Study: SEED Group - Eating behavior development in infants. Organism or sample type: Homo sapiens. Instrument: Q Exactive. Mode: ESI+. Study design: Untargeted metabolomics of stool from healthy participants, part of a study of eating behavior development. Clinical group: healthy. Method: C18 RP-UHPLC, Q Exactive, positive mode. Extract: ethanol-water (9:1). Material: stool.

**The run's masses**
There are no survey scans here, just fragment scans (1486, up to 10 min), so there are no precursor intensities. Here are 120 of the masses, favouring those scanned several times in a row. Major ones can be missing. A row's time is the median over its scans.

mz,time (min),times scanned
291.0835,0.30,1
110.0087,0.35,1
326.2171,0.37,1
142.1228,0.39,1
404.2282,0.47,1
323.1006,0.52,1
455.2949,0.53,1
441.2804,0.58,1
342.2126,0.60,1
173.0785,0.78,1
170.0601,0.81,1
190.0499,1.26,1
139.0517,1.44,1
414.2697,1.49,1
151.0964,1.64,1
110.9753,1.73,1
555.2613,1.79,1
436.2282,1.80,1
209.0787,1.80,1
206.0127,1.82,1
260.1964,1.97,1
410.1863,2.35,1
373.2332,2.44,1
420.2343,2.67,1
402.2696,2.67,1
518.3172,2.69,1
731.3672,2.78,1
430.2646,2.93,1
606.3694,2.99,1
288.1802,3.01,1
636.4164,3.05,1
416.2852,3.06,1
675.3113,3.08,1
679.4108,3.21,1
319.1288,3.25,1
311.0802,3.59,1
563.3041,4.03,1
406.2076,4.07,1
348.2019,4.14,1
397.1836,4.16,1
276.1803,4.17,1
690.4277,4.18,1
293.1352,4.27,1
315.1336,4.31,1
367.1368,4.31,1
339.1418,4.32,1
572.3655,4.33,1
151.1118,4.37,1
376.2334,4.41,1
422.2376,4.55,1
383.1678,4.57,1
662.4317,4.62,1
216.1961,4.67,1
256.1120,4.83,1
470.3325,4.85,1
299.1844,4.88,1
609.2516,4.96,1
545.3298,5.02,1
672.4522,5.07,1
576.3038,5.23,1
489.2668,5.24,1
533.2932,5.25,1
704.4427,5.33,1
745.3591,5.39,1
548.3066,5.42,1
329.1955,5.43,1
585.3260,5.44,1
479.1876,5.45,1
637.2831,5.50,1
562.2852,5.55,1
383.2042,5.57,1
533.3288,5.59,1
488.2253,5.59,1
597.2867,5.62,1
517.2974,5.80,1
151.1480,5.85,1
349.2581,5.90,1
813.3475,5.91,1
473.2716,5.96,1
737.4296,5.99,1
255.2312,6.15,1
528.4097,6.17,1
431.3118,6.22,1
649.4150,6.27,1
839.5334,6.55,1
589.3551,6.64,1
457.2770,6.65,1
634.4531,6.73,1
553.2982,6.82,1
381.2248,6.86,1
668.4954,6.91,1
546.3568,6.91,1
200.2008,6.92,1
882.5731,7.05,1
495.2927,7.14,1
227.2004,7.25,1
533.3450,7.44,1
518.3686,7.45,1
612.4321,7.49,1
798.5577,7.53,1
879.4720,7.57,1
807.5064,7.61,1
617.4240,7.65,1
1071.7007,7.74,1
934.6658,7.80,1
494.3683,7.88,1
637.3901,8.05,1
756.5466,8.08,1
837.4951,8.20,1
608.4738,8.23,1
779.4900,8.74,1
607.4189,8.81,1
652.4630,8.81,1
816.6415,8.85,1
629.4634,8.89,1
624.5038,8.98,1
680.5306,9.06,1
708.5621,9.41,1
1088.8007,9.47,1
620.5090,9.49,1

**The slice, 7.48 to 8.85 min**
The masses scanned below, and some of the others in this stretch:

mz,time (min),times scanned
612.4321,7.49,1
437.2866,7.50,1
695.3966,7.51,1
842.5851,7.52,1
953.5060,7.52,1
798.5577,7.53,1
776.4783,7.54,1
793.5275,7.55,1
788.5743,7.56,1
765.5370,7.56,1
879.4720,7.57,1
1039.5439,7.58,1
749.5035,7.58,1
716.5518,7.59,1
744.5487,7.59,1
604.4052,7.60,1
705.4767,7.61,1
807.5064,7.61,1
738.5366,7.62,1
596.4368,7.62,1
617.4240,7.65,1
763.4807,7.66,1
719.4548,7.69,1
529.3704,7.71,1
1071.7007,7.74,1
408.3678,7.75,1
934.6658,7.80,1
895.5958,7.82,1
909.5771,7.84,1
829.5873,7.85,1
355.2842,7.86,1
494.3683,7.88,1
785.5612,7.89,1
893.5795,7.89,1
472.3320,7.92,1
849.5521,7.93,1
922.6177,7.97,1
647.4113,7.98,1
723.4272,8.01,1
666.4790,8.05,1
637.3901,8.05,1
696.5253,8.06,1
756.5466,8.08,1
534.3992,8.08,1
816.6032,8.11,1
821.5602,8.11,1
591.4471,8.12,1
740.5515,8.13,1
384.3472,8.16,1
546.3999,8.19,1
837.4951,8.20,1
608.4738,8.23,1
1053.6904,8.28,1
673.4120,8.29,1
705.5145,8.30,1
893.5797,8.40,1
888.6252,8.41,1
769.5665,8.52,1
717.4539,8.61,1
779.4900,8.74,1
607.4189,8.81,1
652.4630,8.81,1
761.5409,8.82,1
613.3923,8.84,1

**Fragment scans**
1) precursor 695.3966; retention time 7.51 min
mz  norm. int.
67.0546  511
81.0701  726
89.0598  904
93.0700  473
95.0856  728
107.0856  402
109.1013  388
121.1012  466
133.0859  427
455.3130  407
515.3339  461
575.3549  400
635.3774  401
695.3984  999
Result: Formula candidates: C32H59N2O14+, score 0.15. Neutral losses: C2H4O2 to 635.3774, C6H12O6 to 515.3339. Small ions: 121.1012 C9H13+, 109.1013 C8H13+, 107.0856 C8H11+, 95.0856 C7H11+, 93.0700 C7H9+, 89.0598 C4H9O2+, 81.0701 C6H9+, 67.0546 C5H7+.

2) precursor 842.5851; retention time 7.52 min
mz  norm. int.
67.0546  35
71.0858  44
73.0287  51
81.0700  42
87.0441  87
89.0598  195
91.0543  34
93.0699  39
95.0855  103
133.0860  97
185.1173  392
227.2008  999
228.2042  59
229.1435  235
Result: C42H84NO15+; most likely C42H80O15 as [M+NH4]+. No structure assigned. Estimated probability 0.78.
Candidates for C42H80O15 [M+NH4]+, with the chance of each:
CCCCCCCCCCCC(=O)OCCOCCOCCOCCOCCOCCOCCOCCOCCOCCOC(=O)CCCCCCCCC(=O)O (in silico), p=0.18
other, p=0.82
Peak formulas, by exact mass:
229.1435: C12H21O4+
227.2008: C14H27O2+
185.1173: C10H17O3+
95.0855: C7H11+
89.0598: C4H9O2+
87.0441: C4H7O2+
81.0700: C6H9+
73.0287: C3H5O2+
71.0858: C5H11+

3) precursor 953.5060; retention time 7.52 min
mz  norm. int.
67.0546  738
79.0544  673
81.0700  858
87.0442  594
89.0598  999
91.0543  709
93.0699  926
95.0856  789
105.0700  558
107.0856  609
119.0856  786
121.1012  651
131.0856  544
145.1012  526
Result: C47H78NaO18+; most likely C47H78O18 as [M+Na]+. No structure assigned. This ion alone may not settle the call. Estimated probability 0.72.
Peak formulas, by exact mass:
145.1012: C11H13+
131.0856: C10H11+
121.1012: C9H13+
119.0856: C9H11+
107.0856: C8H11+
105.0700: C8H9+
95.0856: C7H11+
93.0699: C7H9+
91.0543: C7H7+
89.0598: C4H9O2+
87.0442: C4H7O2+
81.0700: C6H9+
79.0544: C6H7+
67.0546: C5H7+

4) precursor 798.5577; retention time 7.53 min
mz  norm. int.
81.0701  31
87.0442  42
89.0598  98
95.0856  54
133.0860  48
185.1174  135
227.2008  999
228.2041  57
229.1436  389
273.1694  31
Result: C40H80NO14+; most likely C40H76O14 as [M+NH4]+. No structure assigned. Estimated probability 0.83.
Candidates for C40H76O14 [M+NH4]+, with the chance of each:
CCCCCCCCCCCC(=O)OCCOCCOCCOCCOCCOCCOCCOCCOCCOC(=O)CCCCCCCCC(=O)O (in silico), p=0.15
other, p=0.85
Peak formulas, by exact mass:
229.1436: C12H21O4+
227.2008: C14H27O2+
185.1174: C10H17O3+
95.0856: C7H11+
89.0598: C4H9O2+
87.0442: C4H7O2+

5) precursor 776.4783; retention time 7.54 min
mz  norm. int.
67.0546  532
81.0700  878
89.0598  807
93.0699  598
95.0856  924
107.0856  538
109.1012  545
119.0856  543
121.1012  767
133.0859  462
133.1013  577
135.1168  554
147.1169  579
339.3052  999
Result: Small ions: 147.1169 C11H15+, 135.1168 C10H15+, 121.1012 C9H13+, 119.0856 C9H11+, 109.1012 C8H13+, 107.0856 C8H11+, 95.0856 C7H11+, 93.0699 C7H9+, 89.0598 C4H9O2+, 81.0700 C6H9+, 67.0546 C5H7+.

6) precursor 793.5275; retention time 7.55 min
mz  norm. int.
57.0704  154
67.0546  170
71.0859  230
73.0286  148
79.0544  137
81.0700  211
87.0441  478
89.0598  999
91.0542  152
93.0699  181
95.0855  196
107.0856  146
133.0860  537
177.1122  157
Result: C39H78NaO14+; most likely C39H78O14 as [M+Na]+. No structure assigned. This ion alone may not settle the call. Estimated probability 0.78.
Peak formulas, by exact mass:
177.1122: C8H17O4+
107.0856: C8H11+
95.0855: C7H11+
93.0699: C7H9+
91.0542: C7H7+
89.0598: C4H9O2+
87.0441: C4H7O2+
81.0700: C6H9+
79.0544: C6H7+
73.0286: C3H5O2+
71.0859: C5H11+
67.0546: C5H7+
57.0704: C4H9+

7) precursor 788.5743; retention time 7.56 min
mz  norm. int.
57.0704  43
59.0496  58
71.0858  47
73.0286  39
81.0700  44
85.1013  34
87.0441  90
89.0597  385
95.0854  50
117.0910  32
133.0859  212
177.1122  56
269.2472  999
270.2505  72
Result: Elutes with scan 6, and together they fit one molecule, C39H78O14, as [M+Na]+ there and [M+NH4]+ here. That would make the ion C39H82NO14+.
Candidates for C39H78O14 [M+NH4]+, with the chance of each:
CCCCCCCCCCCCCCC(=O)OCCOCCOCCOCCOCCOCCOCCOCCOCCOCCOCCOCCO, p=0.47
other, p=0.53
Peak formulas, by exact mass:
269.2472: C17H33O2+
177.1122: C8H17O4+
95.0854: C7H11+
89.0597: C4H9O2+
87.0441: C4H7O2+
81.0700: C6H9+
71.0858: C5H11+
59.0496: C3H7O+
57.0704: C4H9+

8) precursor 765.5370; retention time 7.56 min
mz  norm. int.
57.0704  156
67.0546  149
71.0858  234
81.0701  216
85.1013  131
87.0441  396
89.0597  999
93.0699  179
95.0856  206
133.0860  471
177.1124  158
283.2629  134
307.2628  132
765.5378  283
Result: [M+Na]+ of C38H78O13; a weak lead is CCCCCCCCCCCCCCOCCOCCOCCOCCOCCOCCOCCOCCOCCOCCOCCOCCO or something close to it. This ion alone may not settle the call. Estimated probability 0.50.
Peak formulas, by exact mass:
765.5378: C38H78NaO13+ (precursor)
307.2628: C20H35O2+
283.2629: C18H35O2+
177.1124: C8H17O4+
95.0856: C7H11+
93.0699: C7H9+
89.0597: C4H9O2+
87.0441: C4H7O2+
85.1013: C6H13+
81.0701: C6H9+
71.0858: C5H11+
67.0546: C5H7+
57.0704: C4H9+

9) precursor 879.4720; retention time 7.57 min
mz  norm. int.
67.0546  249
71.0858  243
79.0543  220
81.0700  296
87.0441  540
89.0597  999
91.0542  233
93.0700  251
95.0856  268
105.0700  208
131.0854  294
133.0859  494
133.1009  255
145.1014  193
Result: Best ion formula, uncertain: C44H72NaO16+. This ion alone may not settle the call. Estimated probability 0.75.
Peak formulas, by exact mass:
145.1014: C11H13+
131.0854: C10H11+
105.0700: C8H9+
95.0856: C7H11+
93.0700: C7H9+
91.0542: C7H7+
89.0597: C4H9O2+
87.0441: C4H7O2+
81.0700: C6H9+
79.0543: C6H7+
71.0858: C5H11+
67.0546: C5H7+

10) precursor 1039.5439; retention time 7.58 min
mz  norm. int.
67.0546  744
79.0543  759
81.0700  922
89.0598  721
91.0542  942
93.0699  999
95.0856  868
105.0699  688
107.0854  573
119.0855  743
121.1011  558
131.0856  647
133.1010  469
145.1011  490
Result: Small ions: 145.1011 C11H13+, 131.0856 C10H11+, 121.1011 C9H13+, 119.0855 C9H11+, 107.0854 C8H11+, 105.0699 C8H9+, 95.0856 C7H11+, 93.0699 C7H9+, 91.0542 C7H7+, 89.0598 C4H9O2+, 81.0700 C6H9+, 79.0543 C6H7+, 67.0546 C5H7+.

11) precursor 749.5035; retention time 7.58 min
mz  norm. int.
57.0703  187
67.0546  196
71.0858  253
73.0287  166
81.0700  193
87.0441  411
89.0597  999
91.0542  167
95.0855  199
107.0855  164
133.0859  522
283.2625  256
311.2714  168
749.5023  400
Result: C37H74NaO13+; most likely C37H74O13 as [M+Na]+. No structure assigned. This ion alone may not settle the call. Estimated probability 0.84.
Peak formulas, by exact mass:
749.5023: C37H74NaO13+ (precursor)
283.2625: C18H35O2+
107.0855: C8H11+
95.0855: C7H11+
91.0542: C7H7+
89.0597: C4H9O2+
87.0441: C4H7O2+
81.0700: C6H9+
73.0287: C3H5O2+
71.0858: C5H11+
67.0546: C5H7+
57.0703: C4H9+

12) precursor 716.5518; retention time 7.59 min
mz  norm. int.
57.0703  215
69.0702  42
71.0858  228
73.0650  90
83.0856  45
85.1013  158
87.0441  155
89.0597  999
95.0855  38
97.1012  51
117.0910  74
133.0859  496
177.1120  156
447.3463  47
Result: [M+NH4]+ of C36H74O12; a weak lead is CCCCCCCCCCCCCCOCCOCCOCCOCCOCCOCCOCCOCCOCCOCCOCCO or something close to it. Estimated probability 0.55.
Peak formulas, by exact mass:
177.1120: C8H17O4+
117.0910: C6H13O2+
97.1012: C7H13+
89.0597: C4H9O2+
87.0441: C4H7O2+
85.1013: C6H13+
83.0856: C6H11+
73.0650: C4H9O+
71.0858: C5H11+
69.0702: C5H9+
57.0703: C4H9+

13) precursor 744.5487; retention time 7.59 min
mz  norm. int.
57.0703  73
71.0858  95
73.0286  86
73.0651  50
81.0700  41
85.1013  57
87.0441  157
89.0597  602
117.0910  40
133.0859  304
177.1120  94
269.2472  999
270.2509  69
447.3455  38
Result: Elutes with scan 11, and the two masses fit one molecule, C37H74O13, as [M+Na]+ there and [M+NH4]+ here. That would make the ion C37H78NO13+.
Candidates for C37H74O13 [M+NH4]+, with the chance of each:
CCCCCCCCCCCCCCC(=O)OCCOCCOCCOCCOCCOCCOCCOCCOCCOCCOCCO (in silico), p=0.19
other, p=0.81
Peak formulas, by exact mass:
269.2472: C17H33O2+
177.1120: C8H17O4+
89.0597: C4H9O2+
87.0441: C4H7O2+
85.1013: C6H13+
81.0700: C6H9+
73.0651: C4H9O+
73.0286: C3H5O2+
71.0858: C5H11+
57.0703: C4H9+

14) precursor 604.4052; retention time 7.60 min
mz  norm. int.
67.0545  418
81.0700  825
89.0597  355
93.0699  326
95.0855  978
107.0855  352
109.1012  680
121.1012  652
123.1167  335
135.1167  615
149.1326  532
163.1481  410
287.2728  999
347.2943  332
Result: Best ion formula, uncertain: C31H58NO10+. Estimated probability 0.56.
Peak formulas, by exact mass:
347.2943: C23H39O2+
287.2728: C21H35+
163.1481: C12H19+
149.1326: C11H17+
135.1167: C10H15+
123.1167: C9H15+
121.1012: C9H13+
109.1012: C8H13+
107.0855: C8H11+
95.0855: C7H11+
93.0699: C7H9+
89.0597: C4H9O2+
81.0700: C6H9+
67.0545: C5H7+

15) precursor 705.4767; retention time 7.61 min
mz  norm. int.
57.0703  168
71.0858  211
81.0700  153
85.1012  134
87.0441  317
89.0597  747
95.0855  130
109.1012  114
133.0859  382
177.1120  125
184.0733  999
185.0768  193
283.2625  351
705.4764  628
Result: Small ions: 109.1012 C8H13+, 95.0855 C7H11+, 89.0597 C4H9O2+, 87.0441 C4H7O2+, 85.1012 C6H13+, 81.0700 C6H9+, 71.0858 C5H11+, 57.0703 C4H9+.

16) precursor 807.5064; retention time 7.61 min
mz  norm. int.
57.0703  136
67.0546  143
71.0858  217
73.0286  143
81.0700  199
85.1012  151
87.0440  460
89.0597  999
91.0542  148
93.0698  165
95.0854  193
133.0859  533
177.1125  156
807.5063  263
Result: Small ions: 95.0854 C7H11+, 93.0698 C7H9+, 91.0542 C7H7+, 89.0597 C4H9O2+, 87.0440 C4H7O2+, 85.1012 C6H13+, 81.0700 C6H9+, 73.0286 C3H5O2+, 71.0858 C5H11+, 67.0546 C5H7+, 57.0703 C4H9+.

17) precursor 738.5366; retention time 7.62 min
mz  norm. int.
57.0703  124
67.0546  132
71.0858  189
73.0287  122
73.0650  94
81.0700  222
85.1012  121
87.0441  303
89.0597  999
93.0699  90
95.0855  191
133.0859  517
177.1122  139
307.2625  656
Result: [M+NH4]+ of C38H72O12; a weak lead is CCCCCC=CCC=CCCCCCCCC(=O)OCCOCCOCCOCCOCCOCCOCCOCCOCCOCCO or something close to it. Estimated probability 0.65.
Peak formulas, by exact mass:
307.2625: C20H35O2+
177.1122: C8H17O4+
95.0855: C7H11+
93.0699: C7H9+
89.0597: C4H9O2+
87.0441: C4H7O2+
85.1012: C6H13+
81.0700: C6H9+
73.0650: C4H9O+
73.0287: C3H5O2+
71.0858: C5H11+
67.0546: C5H7+
57.0703: C4H9+

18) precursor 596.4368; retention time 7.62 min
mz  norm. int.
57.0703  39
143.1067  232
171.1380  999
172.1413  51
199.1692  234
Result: Tentatively CCCCCCCC(=O)OCCOCCOCCOCCOCCOCCOCCOC(=O)CCCCCCC (C30H58O10, [M+NH4]+). Estimated probability 0.53.
Candidates for C30H58O10 [M+NH4]+, with the chance of each:
CCCCCCCC(=O)OCCOCCOCCOCCOCCOCCOCCOC(=O)CCCCCCC, p=0.53
CCCCCCCCCC(=O)OCCOCCOCCOCCOCCOCCOCCOC(=O)CCCCC, p=0.22
CCCCCCCC(=O)OCCOCCOCCOCCOCCOCCOCCOC(=O)C(CC)CCCC, p=0.04
other, p=0.21
Peak formulas, by exact mass:
199.1692: C12H23O2+
171.1380: C10H19O2+
143.1067: C8H15O2+

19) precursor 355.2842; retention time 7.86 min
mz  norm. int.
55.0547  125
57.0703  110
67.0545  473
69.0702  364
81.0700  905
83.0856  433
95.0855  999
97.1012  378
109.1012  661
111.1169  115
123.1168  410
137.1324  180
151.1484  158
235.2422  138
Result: Composition C21H39O4+; not identified further. Estimated probability 1.00.
Peak formulas, by exact mass:
235.2422: C17H31+
151.1484: C11H19+
137.1324: C10H17+
123.1168: C9H15+
111.1169: C8H15+
109.1012: C8H13+
97.1012: C7H13+
95.0855: C7H11+
83.0856: C6H11+
81.0700: C6H9+
69.0702: C5H9+
67.0545: C5H7+
57.0703: C4H9+
55.0547: C4H7+

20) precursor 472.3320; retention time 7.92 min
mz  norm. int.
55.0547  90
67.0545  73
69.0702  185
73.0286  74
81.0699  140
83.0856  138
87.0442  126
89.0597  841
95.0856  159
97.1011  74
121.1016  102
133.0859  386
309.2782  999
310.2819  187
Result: Small ions: 121.1016 C9H13+, 97.1011 C7H13+, 95.0856 C7H11+, 89.0597 C4H9O2+, 87.0442 C4H7O2+, 83.0856 C6H11+, 81.0699 C6H9+, 73.0286 C3H5O2+, 69.0702 C5H9+, 67.0545 C5H7+, 55.0547 C4H7+.

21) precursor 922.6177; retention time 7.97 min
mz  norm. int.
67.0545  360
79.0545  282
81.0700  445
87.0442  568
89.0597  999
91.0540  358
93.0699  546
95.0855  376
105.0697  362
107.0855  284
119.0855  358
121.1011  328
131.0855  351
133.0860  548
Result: Small ions: 131.0855 C10H11+, 121.1011 C9H13+, 119.0855 C9H11+, 107.0855 C8H11+, 105.0697 C8H9+, 95.0855 C7H11+, 93.0699 C7H9+, 91.0540 C7H7+, 89.0597 C4H9O2+, 87.0442 C4H7O2+, 81.0700 C6H9+, 79.0545 C6H7+, 67.0545 C5H7+.

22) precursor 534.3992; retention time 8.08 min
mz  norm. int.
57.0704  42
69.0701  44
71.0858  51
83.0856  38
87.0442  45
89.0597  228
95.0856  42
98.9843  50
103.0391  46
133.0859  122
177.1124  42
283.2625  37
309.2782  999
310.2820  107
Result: Best ion formula, uncertain: C28H56NO8+. This ion alone may not settle the call. Estimated probability 0.73.
Peak formulas, by exact mass:
309.2782: C20H37O2+
103.0391: C4H7O3+
95.0856: C7H11+
87.0442: C4H7O2+
71.0858: C5H11+
69.0701: C5H9+
57.0704: C4H9+

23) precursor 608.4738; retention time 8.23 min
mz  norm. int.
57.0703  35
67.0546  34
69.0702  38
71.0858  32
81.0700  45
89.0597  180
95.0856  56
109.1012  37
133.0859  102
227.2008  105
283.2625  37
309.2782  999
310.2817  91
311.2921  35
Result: C32H66NO9+; most likely C32H62O9 as [M+NH4]+. No structure assigned. Estimated probability 0.96.
Candidates for C32H62O9 [M+NH4]+, with the chance of each:
CCCCCCCCC=CCCCCCCCC(=O)OCCOCCOCCOCCOCCOCCOCCO (in silico), p=0.17
other, p=0.83
Peak formulas, by exact mass:
309.2782: C20H37O2+
227.2008: C14H27O2+
95.0856: C7H11+
81.0700: C6H9+

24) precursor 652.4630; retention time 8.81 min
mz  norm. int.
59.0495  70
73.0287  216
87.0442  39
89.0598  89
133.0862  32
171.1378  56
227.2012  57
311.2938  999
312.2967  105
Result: Formula candidates: C33H66NO11+, score 0.34. Small ions: 89.0598 C4H9O2+, 73.0287 C3H5O2+, 59.0495 C3H7O+.

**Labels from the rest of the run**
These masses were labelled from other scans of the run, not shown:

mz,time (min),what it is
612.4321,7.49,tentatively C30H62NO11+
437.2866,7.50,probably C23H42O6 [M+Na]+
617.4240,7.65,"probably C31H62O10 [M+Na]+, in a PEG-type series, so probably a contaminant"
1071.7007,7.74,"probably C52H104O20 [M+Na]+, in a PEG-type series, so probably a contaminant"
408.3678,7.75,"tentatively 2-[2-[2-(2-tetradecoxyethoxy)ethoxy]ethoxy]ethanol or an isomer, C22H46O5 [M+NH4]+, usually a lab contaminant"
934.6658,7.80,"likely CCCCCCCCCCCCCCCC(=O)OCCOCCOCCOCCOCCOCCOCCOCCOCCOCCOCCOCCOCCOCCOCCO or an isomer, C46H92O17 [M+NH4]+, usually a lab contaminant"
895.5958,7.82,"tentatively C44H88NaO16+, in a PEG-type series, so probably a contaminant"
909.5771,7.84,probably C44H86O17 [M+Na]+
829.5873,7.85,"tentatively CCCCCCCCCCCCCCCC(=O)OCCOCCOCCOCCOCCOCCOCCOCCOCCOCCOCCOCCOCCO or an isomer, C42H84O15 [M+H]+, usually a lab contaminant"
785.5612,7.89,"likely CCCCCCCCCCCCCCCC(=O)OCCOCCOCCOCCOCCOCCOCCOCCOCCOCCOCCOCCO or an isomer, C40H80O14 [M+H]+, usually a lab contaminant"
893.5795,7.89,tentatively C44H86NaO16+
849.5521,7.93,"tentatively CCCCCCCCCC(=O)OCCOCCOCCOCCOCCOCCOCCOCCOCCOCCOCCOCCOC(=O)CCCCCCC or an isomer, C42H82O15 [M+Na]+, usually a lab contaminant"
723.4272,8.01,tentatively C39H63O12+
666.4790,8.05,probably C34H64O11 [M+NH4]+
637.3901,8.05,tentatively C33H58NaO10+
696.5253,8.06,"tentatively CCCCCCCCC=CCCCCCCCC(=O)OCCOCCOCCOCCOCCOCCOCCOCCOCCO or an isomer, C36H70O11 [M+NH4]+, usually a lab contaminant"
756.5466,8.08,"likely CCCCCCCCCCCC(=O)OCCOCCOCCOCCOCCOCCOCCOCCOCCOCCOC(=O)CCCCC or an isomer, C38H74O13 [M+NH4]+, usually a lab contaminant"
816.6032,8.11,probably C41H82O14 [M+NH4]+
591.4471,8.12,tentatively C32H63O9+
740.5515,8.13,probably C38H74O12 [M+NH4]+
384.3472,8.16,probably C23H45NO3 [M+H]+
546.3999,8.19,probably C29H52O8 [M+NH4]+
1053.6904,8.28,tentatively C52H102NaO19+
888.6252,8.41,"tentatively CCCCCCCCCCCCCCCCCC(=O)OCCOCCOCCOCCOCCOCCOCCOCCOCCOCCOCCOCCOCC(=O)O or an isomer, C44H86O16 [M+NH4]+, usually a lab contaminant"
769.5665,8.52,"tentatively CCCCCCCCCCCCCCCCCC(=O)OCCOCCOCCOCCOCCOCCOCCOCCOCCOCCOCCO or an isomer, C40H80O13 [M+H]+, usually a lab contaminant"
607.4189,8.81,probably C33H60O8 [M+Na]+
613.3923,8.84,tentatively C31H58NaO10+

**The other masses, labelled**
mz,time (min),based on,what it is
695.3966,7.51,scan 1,unlabelled
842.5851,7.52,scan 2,probably C42H80O15 [M+NH4]+
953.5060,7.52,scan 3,probably C47H78O18 [M+Na]+
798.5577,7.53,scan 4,probably C40H76O14 [M+NH4]+
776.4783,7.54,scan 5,unlabelled
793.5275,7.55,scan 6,"probably C39H78O14 [M+Na]+, in a PEG-type series, so probably a contaminant"
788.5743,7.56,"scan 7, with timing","probably [M+NH4]+ of the molecule that gives 793.5275 (C39H78O14), in a PEG-type series, so probably a contaminant"
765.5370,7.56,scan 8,"tentatively CCCCCCCCCCCCCCOCCOCCOCCOCCOCCOCCOCCOCCOCCOCCOCCOCCO or an isomer, C38H78O13 [M+Na]+, usually a lab contaminant"
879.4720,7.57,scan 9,tentatively C44H72NaO16+
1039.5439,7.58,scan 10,unlabelled
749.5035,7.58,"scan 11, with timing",probably [M+Na]+ of the molecule that gives 744.5487 (C37H74O13)
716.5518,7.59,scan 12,"tentatively CCCCCCCCCCCCCCOCCOCCOCCOCCOCCOCCOCCOCCOCCOCCOCCO or an isomer, C36H74O12 [M+NH4]+, usually a lab contaminant"
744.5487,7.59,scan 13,probably C37H74O13 [M+NH4]+
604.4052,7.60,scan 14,tentatively C31H58NO10+
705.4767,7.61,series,"probably a PEG-type polymer or detergent, one of a series with steps of C2H4O"
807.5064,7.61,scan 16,unlabelled
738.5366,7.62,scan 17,"tentatively CCCCCC=CCC=CCCCCCCCC(=O)OCCOCCOCCOCCOCCOCCOCCOCCOCCOCCO or an isomer, C38H72O12 [M+NH4]+, usually a lab contaminant"
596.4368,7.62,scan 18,"tentatively CCCCCCCC(=O)OCCOCCOCCOCCOCCOCCOCCOC(=O)CCCCCCC, C30H58O10 [M+NH4]+, usually a lab contaminant"
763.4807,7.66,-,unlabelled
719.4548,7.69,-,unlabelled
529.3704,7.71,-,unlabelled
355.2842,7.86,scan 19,C21H39O4+
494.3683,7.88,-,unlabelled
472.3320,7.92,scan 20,unlabelled
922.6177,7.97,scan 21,unlabelled
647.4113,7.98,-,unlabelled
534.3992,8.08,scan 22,tentatively C28H56NO8+
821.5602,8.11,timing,probably [M+Na]+ of the molecule that gives 816.6032 (C41H82O14)
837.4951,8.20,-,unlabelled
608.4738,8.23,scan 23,probably C32H62O9 [M+NH4]+
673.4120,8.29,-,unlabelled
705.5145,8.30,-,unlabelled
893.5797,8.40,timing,"probably [M+Na]+ of the molecule that gives 888.6252 (C44H86O16), usually a lab contaminant"
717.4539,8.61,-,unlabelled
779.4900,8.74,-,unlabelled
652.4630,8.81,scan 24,unlabelled
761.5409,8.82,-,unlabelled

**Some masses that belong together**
- At 7.55 min, 2 masses probably come from one molecule, C39H78O14, in a PEG-type series, so probably a contaminant: 793.5275 [M+Na]+ and 788.5743 [M+NH4]+.
- At 7.59 min, 2 masses probably come from one molecule, C37H74O13: 744.5487 [M+NH4]+ and 749.5035 [M+Na]+.
- At 8.11 min, 2 masses probably come from one molecule, C41H82O14: 816.6032 [M+NH4]+ and 821.5602 [M+Na]+.
- At 8.41 min, 2 masses probably come from one molecule, tentatively CCCCCCCCCCCCCCCCCC(=O)OCCOCCOCCOCCOCCOCCOCCOCCOCCOCCOCCOCCOCC(=O)O or an isomer (C44H86O16), usually a lab contaminant: 888.6252 [M+NH4]+ and 893.5797 [M+Na]+.